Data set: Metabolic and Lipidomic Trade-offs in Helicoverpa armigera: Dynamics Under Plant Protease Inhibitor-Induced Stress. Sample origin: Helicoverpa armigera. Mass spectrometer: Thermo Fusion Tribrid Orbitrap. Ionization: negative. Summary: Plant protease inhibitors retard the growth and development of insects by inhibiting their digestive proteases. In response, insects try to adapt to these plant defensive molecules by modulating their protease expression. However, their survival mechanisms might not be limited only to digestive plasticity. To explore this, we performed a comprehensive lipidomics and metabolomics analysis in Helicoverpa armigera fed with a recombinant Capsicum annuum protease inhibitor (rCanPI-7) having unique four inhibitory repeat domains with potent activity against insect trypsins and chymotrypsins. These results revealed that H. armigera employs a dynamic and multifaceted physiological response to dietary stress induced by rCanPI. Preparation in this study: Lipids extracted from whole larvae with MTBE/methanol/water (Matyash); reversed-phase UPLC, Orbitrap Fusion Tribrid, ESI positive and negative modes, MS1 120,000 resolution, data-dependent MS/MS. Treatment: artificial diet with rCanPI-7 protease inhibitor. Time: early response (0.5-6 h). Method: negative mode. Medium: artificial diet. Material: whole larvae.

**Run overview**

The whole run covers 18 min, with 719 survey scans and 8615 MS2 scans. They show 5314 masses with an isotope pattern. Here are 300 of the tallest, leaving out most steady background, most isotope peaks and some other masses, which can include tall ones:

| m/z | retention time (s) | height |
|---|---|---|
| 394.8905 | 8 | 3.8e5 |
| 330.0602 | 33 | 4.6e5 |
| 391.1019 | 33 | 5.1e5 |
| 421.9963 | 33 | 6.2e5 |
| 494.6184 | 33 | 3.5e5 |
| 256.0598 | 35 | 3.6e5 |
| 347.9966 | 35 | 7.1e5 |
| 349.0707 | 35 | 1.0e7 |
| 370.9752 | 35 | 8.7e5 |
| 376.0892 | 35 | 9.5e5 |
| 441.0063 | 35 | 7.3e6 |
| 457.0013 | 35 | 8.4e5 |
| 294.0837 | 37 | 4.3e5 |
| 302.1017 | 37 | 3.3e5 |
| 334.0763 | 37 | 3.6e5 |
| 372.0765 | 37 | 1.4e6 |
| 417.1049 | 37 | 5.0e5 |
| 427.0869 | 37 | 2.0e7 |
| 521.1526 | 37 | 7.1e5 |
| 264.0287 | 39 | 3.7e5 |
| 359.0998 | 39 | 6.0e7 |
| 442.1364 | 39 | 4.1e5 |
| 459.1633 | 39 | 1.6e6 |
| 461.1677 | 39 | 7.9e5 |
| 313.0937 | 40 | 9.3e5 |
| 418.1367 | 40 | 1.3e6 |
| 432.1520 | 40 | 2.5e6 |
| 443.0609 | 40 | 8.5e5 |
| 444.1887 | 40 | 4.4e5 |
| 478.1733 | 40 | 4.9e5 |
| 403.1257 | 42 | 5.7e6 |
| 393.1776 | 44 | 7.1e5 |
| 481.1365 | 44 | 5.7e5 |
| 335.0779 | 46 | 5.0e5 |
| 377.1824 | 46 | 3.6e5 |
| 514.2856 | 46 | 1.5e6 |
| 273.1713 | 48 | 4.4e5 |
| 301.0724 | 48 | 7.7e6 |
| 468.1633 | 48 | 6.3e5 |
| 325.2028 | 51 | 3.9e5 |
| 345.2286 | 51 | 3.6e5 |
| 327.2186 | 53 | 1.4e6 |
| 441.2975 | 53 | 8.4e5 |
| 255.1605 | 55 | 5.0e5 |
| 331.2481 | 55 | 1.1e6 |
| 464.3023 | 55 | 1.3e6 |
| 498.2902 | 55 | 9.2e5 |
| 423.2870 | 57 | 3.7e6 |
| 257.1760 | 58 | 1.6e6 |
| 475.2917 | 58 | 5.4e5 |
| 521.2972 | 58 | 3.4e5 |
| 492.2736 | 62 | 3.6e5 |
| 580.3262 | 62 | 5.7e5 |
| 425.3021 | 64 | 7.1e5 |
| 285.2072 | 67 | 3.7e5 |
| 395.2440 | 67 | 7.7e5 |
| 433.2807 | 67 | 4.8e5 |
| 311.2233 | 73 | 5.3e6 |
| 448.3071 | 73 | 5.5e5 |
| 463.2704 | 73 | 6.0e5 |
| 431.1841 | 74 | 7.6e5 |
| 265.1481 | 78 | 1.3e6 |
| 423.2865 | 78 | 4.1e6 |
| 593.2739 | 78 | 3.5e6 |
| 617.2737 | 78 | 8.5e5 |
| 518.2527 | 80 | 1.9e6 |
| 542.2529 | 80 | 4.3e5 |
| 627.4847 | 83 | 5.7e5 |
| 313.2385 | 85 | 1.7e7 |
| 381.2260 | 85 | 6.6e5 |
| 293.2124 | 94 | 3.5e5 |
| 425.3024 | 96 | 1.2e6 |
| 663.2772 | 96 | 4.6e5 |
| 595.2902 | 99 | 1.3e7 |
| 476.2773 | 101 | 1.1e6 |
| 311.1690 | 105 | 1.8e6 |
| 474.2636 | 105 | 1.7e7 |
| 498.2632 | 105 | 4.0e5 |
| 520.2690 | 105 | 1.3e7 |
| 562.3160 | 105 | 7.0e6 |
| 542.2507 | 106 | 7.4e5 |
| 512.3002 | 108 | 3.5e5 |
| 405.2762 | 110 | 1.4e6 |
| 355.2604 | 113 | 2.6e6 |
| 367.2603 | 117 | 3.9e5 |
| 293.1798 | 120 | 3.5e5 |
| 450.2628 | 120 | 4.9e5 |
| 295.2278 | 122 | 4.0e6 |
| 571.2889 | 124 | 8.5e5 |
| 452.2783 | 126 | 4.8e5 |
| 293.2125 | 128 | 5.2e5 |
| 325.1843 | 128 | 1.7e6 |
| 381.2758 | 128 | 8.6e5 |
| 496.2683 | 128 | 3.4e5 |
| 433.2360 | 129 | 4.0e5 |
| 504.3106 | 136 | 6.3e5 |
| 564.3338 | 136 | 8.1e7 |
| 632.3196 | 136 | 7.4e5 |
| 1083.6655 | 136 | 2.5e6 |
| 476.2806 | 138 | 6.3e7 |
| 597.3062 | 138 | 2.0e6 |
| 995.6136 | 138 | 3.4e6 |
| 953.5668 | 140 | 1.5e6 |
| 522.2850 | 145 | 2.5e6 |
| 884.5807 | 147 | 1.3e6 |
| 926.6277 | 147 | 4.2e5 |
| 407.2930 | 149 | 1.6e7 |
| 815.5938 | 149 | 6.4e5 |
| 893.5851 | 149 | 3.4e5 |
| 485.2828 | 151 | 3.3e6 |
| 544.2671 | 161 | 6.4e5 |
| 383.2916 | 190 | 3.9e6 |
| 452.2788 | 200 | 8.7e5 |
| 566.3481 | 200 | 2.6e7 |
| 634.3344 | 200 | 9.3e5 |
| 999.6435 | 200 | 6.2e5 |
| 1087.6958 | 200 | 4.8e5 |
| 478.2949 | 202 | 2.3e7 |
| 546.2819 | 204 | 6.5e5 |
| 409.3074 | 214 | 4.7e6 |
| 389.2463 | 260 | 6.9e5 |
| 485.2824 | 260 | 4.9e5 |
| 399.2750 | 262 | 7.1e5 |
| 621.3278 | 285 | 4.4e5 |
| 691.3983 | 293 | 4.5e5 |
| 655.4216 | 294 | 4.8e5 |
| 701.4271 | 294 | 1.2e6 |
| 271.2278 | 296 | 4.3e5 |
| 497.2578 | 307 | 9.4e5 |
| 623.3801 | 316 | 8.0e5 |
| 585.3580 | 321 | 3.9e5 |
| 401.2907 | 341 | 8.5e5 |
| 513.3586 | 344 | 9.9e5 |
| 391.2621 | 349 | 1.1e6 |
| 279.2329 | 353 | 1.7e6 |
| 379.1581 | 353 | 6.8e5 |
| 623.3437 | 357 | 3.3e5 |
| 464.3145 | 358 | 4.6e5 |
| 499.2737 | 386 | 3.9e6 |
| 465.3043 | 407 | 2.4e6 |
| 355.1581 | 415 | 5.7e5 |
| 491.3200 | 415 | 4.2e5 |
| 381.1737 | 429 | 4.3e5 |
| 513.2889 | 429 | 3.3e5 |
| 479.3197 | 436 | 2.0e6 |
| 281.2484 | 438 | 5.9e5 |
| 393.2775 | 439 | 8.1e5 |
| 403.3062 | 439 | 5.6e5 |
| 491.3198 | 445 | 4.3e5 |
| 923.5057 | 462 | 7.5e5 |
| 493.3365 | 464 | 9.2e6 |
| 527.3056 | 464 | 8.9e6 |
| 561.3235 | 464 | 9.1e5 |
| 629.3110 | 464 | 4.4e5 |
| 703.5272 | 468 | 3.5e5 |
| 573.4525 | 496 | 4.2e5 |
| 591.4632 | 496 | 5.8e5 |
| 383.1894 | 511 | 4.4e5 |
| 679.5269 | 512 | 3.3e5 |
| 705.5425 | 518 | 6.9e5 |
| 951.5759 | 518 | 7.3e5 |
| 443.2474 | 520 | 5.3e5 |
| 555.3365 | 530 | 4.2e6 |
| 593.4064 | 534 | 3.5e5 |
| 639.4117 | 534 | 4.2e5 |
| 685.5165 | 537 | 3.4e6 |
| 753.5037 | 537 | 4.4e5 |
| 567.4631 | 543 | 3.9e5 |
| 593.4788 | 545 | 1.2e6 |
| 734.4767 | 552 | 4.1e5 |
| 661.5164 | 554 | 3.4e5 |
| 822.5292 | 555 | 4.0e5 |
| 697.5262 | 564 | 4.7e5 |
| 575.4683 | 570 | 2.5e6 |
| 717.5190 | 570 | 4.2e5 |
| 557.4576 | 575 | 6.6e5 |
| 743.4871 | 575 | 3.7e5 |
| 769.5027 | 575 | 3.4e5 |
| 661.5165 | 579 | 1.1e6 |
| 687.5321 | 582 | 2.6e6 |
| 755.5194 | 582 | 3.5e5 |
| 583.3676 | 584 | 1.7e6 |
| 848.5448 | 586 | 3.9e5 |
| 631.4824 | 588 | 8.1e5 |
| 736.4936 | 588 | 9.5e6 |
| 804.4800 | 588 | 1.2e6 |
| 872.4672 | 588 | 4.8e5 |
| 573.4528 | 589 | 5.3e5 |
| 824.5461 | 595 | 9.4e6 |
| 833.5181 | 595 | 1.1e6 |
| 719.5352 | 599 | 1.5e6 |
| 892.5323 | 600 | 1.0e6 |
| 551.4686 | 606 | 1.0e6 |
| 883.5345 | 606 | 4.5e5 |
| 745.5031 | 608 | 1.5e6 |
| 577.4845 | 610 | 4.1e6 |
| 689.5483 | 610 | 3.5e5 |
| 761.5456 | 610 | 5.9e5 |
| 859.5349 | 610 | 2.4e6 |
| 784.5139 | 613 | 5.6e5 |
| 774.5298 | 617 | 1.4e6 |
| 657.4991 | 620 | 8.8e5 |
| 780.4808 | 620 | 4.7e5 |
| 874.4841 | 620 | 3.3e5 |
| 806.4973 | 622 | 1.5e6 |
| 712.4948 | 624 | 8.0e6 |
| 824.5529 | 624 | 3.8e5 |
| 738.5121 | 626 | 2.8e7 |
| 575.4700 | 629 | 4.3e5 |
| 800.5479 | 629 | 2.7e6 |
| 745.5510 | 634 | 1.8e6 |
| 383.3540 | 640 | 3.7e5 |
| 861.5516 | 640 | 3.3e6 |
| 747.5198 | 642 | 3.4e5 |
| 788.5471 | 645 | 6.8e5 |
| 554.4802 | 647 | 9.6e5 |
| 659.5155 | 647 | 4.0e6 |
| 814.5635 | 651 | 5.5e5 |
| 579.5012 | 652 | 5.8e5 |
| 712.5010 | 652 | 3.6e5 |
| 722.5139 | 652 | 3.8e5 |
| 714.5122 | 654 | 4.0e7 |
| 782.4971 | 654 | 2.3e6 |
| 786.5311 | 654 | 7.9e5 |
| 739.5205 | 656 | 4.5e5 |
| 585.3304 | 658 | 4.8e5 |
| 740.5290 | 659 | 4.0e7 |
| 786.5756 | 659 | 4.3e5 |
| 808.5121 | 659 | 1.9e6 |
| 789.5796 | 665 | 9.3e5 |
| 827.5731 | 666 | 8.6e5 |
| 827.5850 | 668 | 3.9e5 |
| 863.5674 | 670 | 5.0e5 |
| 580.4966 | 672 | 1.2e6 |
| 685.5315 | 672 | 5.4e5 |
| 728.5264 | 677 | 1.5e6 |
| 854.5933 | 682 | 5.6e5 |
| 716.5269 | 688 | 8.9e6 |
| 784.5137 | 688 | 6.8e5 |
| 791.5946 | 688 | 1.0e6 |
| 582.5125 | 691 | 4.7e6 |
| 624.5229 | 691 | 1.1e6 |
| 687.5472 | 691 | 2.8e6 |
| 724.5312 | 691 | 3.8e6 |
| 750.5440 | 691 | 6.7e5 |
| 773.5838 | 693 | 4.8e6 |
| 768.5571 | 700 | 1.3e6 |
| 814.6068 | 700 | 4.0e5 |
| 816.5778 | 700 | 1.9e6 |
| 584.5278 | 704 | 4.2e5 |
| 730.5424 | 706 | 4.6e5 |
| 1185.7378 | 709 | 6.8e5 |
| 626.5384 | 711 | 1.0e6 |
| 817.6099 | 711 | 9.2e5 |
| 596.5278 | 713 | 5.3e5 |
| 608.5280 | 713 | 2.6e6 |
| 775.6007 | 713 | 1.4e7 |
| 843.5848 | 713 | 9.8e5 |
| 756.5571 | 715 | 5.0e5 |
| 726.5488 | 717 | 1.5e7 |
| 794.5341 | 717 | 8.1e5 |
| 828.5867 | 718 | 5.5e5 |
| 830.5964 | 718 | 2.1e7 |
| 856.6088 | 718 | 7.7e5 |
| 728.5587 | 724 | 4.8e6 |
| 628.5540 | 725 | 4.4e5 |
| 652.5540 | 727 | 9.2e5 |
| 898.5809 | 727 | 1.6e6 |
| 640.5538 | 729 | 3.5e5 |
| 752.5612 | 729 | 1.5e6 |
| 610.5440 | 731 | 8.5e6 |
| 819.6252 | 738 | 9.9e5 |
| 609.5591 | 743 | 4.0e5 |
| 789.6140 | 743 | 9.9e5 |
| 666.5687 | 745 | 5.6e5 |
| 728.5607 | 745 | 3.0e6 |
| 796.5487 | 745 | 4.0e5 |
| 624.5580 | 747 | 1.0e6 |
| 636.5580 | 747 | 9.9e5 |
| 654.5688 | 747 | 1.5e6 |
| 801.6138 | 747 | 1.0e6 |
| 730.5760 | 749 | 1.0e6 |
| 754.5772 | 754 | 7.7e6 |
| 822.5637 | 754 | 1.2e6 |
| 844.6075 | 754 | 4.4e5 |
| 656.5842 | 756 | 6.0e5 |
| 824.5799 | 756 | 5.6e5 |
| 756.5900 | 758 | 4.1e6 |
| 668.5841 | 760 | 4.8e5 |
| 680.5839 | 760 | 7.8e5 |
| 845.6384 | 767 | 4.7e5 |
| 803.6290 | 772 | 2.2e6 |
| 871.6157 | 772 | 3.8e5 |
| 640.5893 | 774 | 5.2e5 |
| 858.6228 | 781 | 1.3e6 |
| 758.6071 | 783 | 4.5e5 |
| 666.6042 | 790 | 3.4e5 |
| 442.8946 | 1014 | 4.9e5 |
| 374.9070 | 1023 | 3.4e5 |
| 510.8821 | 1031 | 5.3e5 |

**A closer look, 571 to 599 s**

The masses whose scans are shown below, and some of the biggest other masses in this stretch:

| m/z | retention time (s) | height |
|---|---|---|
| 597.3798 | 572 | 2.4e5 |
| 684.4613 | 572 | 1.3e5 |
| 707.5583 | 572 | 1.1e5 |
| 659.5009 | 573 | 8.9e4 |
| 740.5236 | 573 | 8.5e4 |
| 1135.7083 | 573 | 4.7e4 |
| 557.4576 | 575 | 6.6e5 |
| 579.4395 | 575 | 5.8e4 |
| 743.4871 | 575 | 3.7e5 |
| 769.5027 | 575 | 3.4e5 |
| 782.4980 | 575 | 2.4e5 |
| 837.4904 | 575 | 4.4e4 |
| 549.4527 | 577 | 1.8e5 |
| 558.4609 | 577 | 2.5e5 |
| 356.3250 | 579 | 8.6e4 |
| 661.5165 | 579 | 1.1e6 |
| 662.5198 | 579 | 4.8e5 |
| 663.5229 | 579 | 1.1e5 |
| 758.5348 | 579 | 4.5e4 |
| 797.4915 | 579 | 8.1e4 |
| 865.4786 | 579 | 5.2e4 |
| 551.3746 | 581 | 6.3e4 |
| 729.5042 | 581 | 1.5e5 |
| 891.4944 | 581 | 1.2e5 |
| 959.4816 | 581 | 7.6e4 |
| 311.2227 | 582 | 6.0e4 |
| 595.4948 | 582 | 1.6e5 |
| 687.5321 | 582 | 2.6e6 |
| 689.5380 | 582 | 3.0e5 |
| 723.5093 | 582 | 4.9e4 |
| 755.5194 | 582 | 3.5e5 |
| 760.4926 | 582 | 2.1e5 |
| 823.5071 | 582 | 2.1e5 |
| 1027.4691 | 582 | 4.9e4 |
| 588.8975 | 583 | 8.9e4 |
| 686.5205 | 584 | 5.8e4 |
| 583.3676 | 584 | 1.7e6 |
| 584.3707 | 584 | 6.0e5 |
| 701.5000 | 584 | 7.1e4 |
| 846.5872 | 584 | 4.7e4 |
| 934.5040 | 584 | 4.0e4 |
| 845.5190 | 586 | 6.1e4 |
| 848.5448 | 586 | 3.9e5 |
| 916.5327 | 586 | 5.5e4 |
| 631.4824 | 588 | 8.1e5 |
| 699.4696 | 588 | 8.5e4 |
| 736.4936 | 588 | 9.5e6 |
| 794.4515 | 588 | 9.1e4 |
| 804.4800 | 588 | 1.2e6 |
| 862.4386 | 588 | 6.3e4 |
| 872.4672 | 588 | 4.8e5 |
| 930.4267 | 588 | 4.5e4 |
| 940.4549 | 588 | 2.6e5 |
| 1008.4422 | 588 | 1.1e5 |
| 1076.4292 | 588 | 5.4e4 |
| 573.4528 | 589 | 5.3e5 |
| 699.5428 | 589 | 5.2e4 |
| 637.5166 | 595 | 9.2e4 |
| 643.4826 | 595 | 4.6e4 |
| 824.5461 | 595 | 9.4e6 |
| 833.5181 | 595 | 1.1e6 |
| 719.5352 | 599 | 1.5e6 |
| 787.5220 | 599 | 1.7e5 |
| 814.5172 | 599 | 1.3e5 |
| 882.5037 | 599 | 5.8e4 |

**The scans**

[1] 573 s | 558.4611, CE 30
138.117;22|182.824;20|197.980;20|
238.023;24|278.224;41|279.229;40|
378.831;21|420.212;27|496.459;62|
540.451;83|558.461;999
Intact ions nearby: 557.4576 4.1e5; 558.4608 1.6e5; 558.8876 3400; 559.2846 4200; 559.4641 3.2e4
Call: Ion formula C36H61O4-; adduct and structure open. The selected precursor is its M+1 isotope peak.

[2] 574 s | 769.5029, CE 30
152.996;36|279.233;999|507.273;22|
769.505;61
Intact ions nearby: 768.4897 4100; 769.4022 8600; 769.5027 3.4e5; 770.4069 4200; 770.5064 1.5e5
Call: Lipid: PG 18:2_18:2 (C42H75O10P, [M-H]-). Double-bond positions are not determined.
Annotated peaks:
- m/z 769.505 C42H74O10P- precursor
- m/z 279.233 C18H31O2-

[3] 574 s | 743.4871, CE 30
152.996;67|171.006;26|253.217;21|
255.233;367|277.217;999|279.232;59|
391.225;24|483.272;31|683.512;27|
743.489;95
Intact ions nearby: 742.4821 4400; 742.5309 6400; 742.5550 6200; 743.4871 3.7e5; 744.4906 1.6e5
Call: PG 16:0_18:3, C40H73O10P, [M-H]-; phosphatidylglycerol (or its isomer BMP) by its class-specific fragments. Chain lengths come from the fragments; sn-positions and double-bond positions are open.
Annotated peaks:
- m/z 743.489 C40H72O10P- precursor
- m/z 279.232 C18H31O2-
- m/z 277.217 C18H29O2-
- m/z 255.233 C16H31O2-
- m/z 152.996 C3H6O5P-

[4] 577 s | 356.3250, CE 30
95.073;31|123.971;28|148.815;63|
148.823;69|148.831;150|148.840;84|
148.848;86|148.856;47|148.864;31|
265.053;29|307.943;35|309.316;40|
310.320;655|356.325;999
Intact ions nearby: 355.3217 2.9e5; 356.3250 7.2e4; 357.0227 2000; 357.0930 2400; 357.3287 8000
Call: Ion formula C22H43O3-; adduct and structure open. The selected precursor is its M+1 isotope peak.

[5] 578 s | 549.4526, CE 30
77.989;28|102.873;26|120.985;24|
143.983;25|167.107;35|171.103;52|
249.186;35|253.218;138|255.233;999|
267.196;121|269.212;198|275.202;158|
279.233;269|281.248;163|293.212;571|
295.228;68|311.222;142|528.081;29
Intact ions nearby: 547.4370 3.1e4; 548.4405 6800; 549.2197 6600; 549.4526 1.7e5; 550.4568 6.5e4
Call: Ion formula C34H61O5-; adduct and structure open. Likely class: Fatty Acyls.
Annotated peaks:
- m/z 311.222 C18H31O4-
- m/z 295.228 C18H31O3-
- m/z 293.212 C18H29O3-
- m/z 281.248 C18H33O2-
- m/z 279.233 C18H31O2-
- m/z 275.202 C18H27O2-
- m/z 269.212 C16H29O3-
- m/z 267.196 C16H27O3-
- m/z 255.233 C16H31O2-
- m/z 253.218 C16H29O2-
- m/z 171.103 C9H15O3-

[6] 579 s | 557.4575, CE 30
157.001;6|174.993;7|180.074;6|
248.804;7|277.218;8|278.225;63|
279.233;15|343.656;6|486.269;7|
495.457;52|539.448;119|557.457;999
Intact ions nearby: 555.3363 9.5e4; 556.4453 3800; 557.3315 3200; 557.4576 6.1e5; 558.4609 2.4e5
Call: Ion formula C36H61O4-; adduct and structure open. Likely class: Fatty Acyls.
Annotated peaks:
- m/z 557.457 C36H61O4- precursor
- m/z 539.448 C36H59O3-
- m/z 495.457 C35H59O-
- m/z 279.233 C18H31O2-
- m/z 278.225 C18H30O2-•
- m/z 277.218 C18H29O2-

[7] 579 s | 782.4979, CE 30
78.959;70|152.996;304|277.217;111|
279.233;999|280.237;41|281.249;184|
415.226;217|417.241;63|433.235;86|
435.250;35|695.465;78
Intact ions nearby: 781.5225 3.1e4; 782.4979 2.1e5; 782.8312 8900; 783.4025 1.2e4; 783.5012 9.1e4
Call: The fragments point to phosphatidylserine: PS 18:2_18:2, C42H74NO10P, [M-H]-. Chain lengths come from the fragments; sn-positions and double-bond positions are open.
Annotated peaks:
- m/z 695.465 C39H68O8P-
- m/z 433.235 C21H38O7P-
- m/z 281.249 C18H33O2-
- m/z 279.233 C18H31O2-
- m/z 277.217 C18H29O2-
- m/z 152.996 C3H6O5P-
- m/z 78.959 O3P-

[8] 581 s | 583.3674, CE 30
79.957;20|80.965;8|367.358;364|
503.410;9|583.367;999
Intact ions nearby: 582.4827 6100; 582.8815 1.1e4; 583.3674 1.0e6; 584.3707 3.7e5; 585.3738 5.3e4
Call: Likely formula C32H56O7S ([M-H]-, ion C32H55O7S-).
Annotated peaks:
- m/z 583.367 C32H55O7S- precursor
- m/z 367.358 C24H47O2-
Possible structures for C32H56O7S [M-H]- (probability):
- 11% CCCCCCCCCCCCCCCCCCCCCCCC(=O)OCCc1ccc(O)c(OS(=O)(=O)O)c1 (in silico)
- 3% CCCCCCCCCCCCCCCCCCCCCCCC(=O)OCCc1ccc(OS(=O)(=O)O)c(O)c1 (in silico)
- 86% not listed

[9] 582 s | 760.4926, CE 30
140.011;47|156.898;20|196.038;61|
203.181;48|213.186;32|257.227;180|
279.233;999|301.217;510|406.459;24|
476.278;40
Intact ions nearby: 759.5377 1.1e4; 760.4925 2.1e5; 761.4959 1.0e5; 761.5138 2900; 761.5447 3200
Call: PE 18:2_20:5, C43H72NO8P, [M-H]-; phosphatidylethanolamine by its class-specific fragments. Double-bond positions are not determined.
Annotated peaks:
- m/z 476.278 C23H43NO7P-
- m/z 301.217 C20H29O2-
- m/z 279.233 C18H31O2-
- m/z 257.227 C19H29-
- m/z 203.181 C15H23-
- m/z 196.038 C5H11NO5P-
- m/z 140.011 C2H7NO4P-

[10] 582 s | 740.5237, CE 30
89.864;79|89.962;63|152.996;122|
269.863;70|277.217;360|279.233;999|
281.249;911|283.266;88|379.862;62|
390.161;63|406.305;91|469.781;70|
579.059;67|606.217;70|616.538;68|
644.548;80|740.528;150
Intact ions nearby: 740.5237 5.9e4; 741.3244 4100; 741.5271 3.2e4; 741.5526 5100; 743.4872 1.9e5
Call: Tentatively the lipid PE 36:3 (C41H76NO8P, [M-H]-).
Annotated peaks:
- m/z 740.528 C41H75NO8P- precursor
- m/z 283.266 C18H35O2-
- m/z 281.249 C18H33O2-
- m/z 279.233 C18H31O2-
- m/z 277.217 C18H29O2-
- m/z 152.996 C3H6O5P-

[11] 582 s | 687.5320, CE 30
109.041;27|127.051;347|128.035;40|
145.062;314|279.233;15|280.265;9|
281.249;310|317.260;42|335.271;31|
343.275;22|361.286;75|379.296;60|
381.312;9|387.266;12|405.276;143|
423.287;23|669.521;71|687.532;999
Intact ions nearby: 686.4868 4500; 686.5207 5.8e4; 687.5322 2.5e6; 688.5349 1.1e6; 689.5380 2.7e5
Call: Best ion formula, uncertain: C41H71N2O6-. Likely class: Carboxylic acids and derivatives.
Annotated peaks:
- m/z 687.532 C41H71N2O6- precursor
- m/z 669.521 C41H69N2O5-
- m/z 423.287 C23H39N2O5-
- m/z 405.276 C23H37N2O4-
- m/z 379.296 C22H39N2O3-
- m/z 361.286 C22H37N2O2-
- m/z 343.275 C22H35N2O-
- m/z 335.271 C20H35N2O2-
- m/z 317.260 C20H33N2O-
- m/z 281.249 C18H33O2-
- m/z 279.233 C18H31O2-
- m/z 145.062 C5H9N2O3-
- m/z 128.035 C5H6NO3-
- m/z 127.051 C5H7N2O2-
- m/z 109.041 C5H5N2O-

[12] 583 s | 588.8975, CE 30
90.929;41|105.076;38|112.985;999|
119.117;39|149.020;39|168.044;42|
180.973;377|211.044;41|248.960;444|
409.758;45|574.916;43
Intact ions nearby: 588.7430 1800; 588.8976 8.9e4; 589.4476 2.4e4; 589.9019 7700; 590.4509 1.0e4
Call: Reads as inorganic or metal-containing ion.

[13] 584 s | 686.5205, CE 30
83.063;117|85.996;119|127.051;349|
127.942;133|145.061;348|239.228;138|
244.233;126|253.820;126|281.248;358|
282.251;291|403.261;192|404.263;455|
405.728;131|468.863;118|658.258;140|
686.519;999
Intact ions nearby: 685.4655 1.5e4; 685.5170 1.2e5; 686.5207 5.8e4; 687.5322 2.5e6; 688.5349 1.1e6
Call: Best ion formula, uncertain: C41H69N2O6-. The selected precursor is its M+1 isotope peak.

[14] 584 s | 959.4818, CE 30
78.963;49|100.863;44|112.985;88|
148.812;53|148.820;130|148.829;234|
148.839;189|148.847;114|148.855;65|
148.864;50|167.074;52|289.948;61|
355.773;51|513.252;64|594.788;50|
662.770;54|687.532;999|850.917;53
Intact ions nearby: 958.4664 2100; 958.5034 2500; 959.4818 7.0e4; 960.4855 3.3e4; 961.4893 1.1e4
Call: [M+Cl]- of C45H82O15P2: DLCL 36:4, CCCCCC=CC=CCCCCCCCCC(=O)OCC(O)COP(=O)(O)OCC(O)COP(=O)(O)OCC(O)COC(=O)CCCCCCCCC=CC=CCCCCC, or an isomer much like it. Likely class: Glycerophospholipids. Another ion of the same compound would help confirm this.

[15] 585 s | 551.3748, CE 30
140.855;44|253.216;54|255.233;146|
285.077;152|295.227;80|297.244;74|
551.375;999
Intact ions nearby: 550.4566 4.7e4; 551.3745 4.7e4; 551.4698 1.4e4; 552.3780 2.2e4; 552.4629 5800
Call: Likely formula C35H52O5 ([M-H]-, ion C35H51O5-).
Annotated peaks:
- m/z 551.375 C35H51O5- precursor
- m/z 297.244 C18H33O3-
- m/z 295.227 C18H31O3-
- m/z 285.077 C16H13O5-
- m/z 255.233 C16H31O2-
- m/z 253.216 C16H29O2-

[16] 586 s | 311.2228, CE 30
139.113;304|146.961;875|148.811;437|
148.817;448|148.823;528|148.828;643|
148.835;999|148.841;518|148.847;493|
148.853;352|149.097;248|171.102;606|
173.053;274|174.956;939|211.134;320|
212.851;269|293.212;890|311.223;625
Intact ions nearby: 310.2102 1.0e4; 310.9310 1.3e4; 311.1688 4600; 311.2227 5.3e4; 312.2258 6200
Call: Best ion formula, uncertain: C18H31O4-. Some main peaks are unassigned, so the spectrum may be mixed.

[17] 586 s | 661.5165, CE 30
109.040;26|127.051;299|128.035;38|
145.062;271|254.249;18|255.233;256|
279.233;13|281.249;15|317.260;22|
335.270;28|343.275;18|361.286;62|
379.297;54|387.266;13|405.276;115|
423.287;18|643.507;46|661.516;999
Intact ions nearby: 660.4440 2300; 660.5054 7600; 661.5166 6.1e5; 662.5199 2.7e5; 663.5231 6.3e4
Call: Best ion formula, uncertain: C39H69N2O6-.
Annotated peaks:
- m/z 661.516 C39H69N2O6- precursor
- m/z 643.507 C39H67N2O5-
- m/z 423.287 C23H39N2O5-
- m/z 405.276 C23H37N2O4-
- m/z 387.266 C23H35N2O3-
- m/z 379.297 C22H39N2O3-
- m/z 361.286 C22H37N2O2-
- m/z 343.275 C22H35N2O-
- m/z 335.270 C20H35N2O2-
- m/z 317.260 C20H33N2O-
- m/z 281.249 C18H33O2-
- m/z 279.233 C18H31O2-
- m/z 255.233 C16H31O2-
- m/z 254.249 C16H32NO-
- m/z 145.062 C5H9N2O3-
- m/z 128.035 C5H6NO3-
- m/z 127.051 C5H7N2O2-
- m/z 109.040 C5H5N2O-

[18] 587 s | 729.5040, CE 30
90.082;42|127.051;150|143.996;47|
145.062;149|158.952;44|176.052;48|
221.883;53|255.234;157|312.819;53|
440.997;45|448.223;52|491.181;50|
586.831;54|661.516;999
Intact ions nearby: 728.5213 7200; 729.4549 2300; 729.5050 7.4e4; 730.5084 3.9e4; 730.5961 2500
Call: Best ion formula, uncertain: C40H70N2NaO8-. Another ion of the same compound would help confirm this.
Annotated peaks:
- m/z 255.234 C16H31O2-
- m/z 145.062 C5H9N2O3-
- m/z 127.051 C5H7N2O2-

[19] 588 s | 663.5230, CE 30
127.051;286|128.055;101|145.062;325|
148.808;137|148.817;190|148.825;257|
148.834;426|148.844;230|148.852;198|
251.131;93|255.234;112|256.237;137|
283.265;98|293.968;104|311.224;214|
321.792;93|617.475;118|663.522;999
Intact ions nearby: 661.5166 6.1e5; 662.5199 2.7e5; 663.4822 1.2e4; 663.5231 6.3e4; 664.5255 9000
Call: Best ion formula, uncertain: C39H69N2O6-. The selected precursor is its M+2 isotope peak.

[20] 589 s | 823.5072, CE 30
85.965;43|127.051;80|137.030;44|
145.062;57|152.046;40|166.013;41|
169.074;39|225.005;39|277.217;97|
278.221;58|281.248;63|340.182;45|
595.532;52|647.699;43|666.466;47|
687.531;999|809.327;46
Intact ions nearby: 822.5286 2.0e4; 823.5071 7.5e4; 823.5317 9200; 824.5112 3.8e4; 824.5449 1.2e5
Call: No confident formula. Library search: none.

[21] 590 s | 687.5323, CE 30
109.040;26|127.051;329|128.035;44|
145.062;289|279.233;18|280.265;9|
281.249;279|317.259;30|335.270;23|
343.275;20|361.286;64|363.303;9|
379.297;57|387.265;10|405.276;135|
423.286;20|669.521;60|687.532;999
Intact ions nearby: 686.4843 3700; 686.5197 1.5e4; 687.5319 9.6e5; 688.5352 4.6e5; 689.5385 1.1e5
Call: Best ion formula, uncertain: C41H71N2O6-.
Annotated peaks:
- m/z 687.532 C41H71N2O6- precursor
- m/z 669.521 C41H69N2O5-
- m/z 423.286 C23H39N2O5-
- m/z 405.276 C23H37N2O4-
- m/z 379.297 C22H39N2O3-
- m/z 361.286 C22H37N2O2-
- m/z 343.275 C22H35N2O-
- m/z 335.270 C20H35N2O2-
- m/z 317.259 C20H33N2O-
- m/z 281.249 C18H33O2-
- m/z 279.233 C18H31O2-
- m/z 145.062 C5H9N2O3-
- m/z 128.035 C5H6NO3-
- m/z 127.051 C5H7N2O2-
- m/z 109.040 C5H5N2O-

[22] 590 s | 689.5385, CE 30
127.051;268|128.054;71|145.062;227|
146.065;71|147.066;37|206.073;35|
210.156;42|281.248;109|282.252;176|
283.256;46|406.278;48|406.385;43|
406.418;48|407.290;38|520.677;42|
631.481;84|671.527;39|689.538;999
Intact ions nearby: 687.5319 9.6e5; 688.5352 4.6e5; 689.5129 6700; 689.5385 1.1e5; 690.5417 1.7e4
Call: Best ion formula, uncertain: C41H71N2O6-. The selected precursor is its M+2 isotope peak.

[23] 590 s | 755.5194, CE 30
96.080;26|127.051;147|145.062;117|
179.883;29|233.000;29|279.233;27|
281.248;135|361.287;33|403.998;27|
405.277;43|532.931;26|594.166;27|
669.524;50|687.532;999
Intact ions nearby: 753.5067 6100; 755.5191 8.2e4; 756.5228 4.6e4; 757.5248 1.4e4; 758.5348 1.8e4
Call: Comes out with scan 11, and together they fit one molecule, C41H72N2O6, as [M-H]- there and [M-H+HCOONa]- here. That would make the ion C42H72N2NaO8-.
Annotated peaks:
- m/z 669.524 C41H69N2O5-
- m/z 145.062 C5H9N2O3-
- m/z 127.051 C5H7N2O2-

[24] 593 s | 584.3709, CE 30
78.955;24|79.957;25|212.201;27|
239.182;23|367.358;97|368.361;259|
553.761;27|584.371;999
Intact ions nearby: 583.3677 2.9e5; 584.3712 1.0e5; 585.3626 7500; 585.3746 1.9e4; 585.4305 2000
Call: Best ion formula, uncertain: C32H55O7S-. The selected precursor is its M+1 isotope peak.

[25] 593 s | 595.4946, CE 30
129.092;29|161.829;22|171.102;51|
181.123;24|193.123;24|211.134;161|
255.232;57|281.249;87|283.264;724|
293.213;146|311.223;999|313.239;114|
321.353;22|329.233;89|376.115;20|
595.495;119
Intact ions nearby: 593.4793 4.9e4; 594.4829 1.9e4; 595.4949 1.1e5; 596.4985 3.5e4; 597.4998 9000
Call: Ion formula C36H67O6-; adduct and structure open. Likely class: Fatty Acyls.
Annotated peaks:
- m/z 595.495 C36H67O6- precursor
- m/z 329.233 C18H33O5-
- m/z 313.239 C18H33O4-
- m/z 311.223 C18H31O4-
- m/z 293.213 C18H29O3-
- m/z 283.264 C18H35O2-
- m/z 281.249 C18H33O2-
- m/z 255.232 C16H31O2-
- m/z 211.134 C12H19O3-
- m/z 171.102 C9H15O3-

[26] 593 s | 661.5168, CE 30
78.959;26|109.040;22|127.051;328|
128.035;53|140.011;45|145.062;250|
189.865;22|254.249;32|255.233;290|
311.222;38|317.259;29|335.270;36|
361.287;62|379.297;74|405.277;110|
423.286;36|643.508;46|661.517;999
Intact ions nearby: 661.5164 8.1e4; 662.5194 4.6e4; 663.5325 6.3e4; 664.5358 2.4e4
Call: Best ion formula, uncertain: C39H69N2O6-.
Annotated peaks:
- m/z 661.517 C39H69N2O6- precursor
- m/z 643.508 C39H67N2O5-
- m/z 423.286 C23H39N2O5-
- m/z 405.277 C23H37N2O4-
- m/z 379.297 C22H39N2O3-
- m/z 361.287 C22H37N2O2-
- m/z 335.270 C20H35N2O2-
- m/z 317.259 C20H33N2O-
- m/z 311.222 C18H31O4-
- m/z 255.233 C16H31O2-
- m/z 254.249 C16H32NO-
- m/z 145.062 C5H9N2O3-
- m/z 140.011 C6H4O4-•
- m/z 128.035 C5H6NO3-
- m/z 127.051 C5H7N2O2-
- m/z 109.040 C5H5N2O-

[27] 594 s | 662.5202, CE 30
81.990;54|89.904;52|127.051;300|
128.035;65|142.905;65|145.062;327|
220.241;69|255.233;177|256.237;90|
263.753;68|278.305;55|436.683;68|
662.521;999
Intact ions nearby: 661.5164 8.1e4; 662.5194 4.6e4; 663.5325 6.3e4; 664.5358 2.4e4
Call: Best ion formula, uncertain: C39H69N2O6-. The selected precursor is its M+1 isotope peak.

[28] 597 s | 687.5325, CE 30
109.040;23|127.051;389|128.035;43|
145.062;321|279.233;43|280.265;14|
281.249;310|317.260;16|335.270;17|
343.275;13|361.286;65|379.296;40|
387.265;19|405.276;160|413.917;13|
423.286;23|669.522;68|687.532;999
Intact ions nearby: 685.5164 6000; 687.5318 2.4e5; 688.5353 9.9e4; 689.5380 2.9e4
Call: Appears at about the same time as scan 23, and the two masses fit one molecule, C41H72N2O6, as [M-H+HCOONa]- there and [M-H]- here. That would make the ion C41H71N2O6-.
Annotated peaks:
- m/z 687.532 C41H71N2O6- precursor
- m/z 669.522 C41H69N2O5-
- m/z 423.286 C23H39N2O5-
- m/z 405.276 C23H37N2O4-
- m/z 387.265 C23H35N2O3-
- m/z 379.296 C22H39N2O3-
- m/z 361.286 C22H37N2O2-
- m/z 335.270 C20H35N2O2-
- m/z 317.260 C20H33N2O-
- m/z 281.249 C18H33O2-
- m/z 279.233 C18H31O2-
- m/z 145.062 C5H9N2O3-
- m/z 128.035 C5H6NO3-
- m/z 127.051 C5H7N2O2-
- m/z 109.040 C5H5N2O-

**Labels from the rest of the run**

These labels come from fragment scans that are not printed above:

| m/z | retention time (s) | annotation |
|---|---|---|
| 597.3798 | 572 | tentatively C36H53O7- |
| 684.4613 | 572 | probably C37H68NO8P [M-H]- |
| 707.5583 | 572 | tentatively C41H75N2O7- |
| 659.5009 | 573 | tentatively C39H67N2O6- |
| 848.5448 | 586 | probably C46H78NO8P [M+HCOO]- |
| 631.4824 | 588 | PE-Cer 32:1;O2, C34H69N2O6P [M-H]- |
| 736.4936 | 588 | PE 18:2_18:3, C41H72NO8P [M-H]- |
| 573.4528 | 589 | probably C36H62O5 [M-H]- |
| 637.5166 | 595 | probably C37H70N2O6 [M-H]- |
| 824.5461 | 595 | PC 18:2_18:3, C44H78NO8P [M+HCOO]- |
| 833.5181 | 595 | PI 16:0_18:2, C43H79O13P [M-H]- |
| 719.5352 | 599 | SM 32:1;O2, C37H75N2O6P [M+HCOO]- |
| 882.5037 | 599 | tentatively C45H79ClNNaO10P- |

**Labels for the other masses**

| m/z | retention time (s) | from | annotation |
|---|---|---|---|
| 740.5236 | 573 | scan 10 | tentatively PE 36:3, C41H76NO8P [M-H]- |
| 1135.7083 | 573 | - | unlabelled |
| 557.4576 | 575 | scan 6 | C36H61O4- |
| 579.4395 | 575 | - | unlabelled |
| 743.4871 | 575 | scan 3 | PG 16:0_18:3 or its isomer BMP, C40H73O10P [M-H]- |
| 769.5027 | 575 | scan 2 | PG 18:2_18:2 or its isomer BMP, C42H75O10P [M-H]- |
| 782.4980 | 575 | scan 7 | PS 18:2_18:2, C42H74NO10P [M-H]- |
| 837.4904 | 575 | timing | probably [M-H+HCOONa]- of the molecule that gives 769.5027 (PG 18:2_18:2 or its isomer BMP) |
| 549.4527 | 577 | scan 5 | C34H61O5- |
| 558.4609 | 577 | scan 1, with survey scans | probably an isotope peak of 557.4576 |
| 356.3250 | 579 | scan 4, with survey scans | probably an isotope peak of 355.3217 |
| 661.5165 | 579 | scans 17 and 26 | tentatively C39H69N2O6- |
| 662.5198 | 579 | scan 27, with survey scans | probably an isotope peak of 661.5165 |
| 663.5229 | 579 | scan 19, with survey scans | probably an isotope peak of 661.5165 |
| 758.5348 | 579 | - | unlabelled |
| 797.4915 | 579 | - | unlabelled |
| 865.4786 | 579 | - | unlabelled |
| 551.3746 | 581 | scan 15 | probably C35H52O5 [M-H]- |
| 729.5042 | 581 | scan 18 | tentatively C40H70N2NaO8- |
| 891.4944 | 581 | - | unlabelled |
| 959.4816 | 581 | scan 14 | likely DLCL 36:4 or an isomer, C45H82O15P2 [M+Cl]- |
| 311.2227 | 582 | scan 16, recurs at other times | tentatively C18H31O4- (the spectrum may be mixed) (perhaps background, or a peak's tail) |
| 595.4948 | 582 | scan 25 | C36H67O6- |
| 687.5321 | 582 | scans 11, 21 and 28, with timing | probably [M-H]- of the molecule that gives 755.5194 (C41H72N2O6) |
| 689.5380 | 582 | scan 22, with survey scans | probably an isotope peak of 687.5321 |
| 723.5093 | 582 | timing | probably [M+Cl]- of the molecule that gives 755.5194 (C41H72N2O6) |
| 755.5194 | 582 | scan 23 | probably C41H72N2O6 [M-H+HCOONa]- |
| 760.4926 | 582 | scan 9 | PE 18:2_20:5, C43H72NO8P [M-H]- |
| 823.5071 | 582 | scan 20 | unlabelled |
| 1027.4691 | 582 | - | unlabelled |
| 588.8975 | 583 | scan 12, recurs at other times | probably an inorganic or metal-containing ion (perhaps background, or a peak's tail) |
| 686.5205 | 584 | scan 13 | perhaps an isotope peak of C41H69N2O6- |
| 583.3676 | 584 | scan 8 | probably C32H56O7S [M-H]- |
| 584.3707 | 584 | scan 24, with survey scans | probably an isotope peak of 583.3676 |
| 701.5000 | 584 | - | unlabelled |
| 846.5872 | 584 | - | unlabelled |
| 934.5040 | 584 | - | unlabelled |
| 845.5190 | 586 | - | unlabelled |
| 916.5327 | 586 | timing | probably [M+HCOO+HCOONa]- of the molecule that gives 848.5448 (C46H78NO8P) |
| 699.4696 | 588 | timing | probably [M-H+HCOONa]- of the molecule that gives 631.4824 (PE-Cer 32:1;O2) |
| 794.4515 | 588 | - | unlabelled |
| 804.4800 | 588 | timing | probably [M-H+HCOONa]- of the molecule that gives 736.4936 (PE 18:2_18:3) |
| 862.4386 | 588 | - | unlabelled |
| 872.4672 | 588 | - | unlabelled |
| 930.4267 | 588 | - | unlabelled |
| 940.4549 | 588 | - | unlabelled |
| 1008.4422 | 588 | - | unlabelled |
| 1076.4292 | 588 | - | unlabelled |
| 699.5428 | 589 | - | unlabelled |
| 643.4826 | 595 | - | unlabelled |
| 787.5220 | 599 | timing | probably [M+HCOO+HCOONa]- of the molecule that gives 719.5352 (SM 32:1;O2) |
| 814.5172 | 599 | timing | probably [M+Cl]- of the molecule that gives 824.5461 (PC 18:2_18:3) |

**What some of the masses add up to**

- At 575 s, 2 masses probably come from one molecule, PG 18:2_18:2 or its isomer BMP (C42H75O10P): 769.5027 [M-H]- and 837.4904 [M-H+HCOONa]-.
- At 582 s, 3 masses probably come from one molecule, C41H72N2O6: 755.5194 [M-H+HCOONa]-, 687.5321 [M-H]- and 723.5093 [M+Cl]-.
- At 586 s, 2 masses probably come from one molecule, C46H78NO8P: 848.5448 [M+HCOO]- and 916.5327 [M+HCOO+HCOONa]-.
- At 588 s, 2 masses probably come from one molecule, PE 18:2_18:3 (C41H72NO8P): 736.4936 [M-H]- and 804.4800 [M-H+HCOONa]-.
- At 588 s, 2 masses probably come from one molecule, PE-Cer 32:1;O2 (C34H69N2O6P): 631.4824 [M-H]- and 699.4696 [M-H+HCOONa]-.
- At 595 s, 2 masses probably come from one molecule, PC 18:2_18:3 (C44H78NO8P): 824.5461 [M+HCOO]- and 814.5172 [M+Cl]-.
- At 599 s, 2 masses probably come from one molecule, SM 32:1;O2 (C37H75N2O6P): 719.5352 [M+HCOO]- and 787.5220 [M+HCOO+HCOONa]-.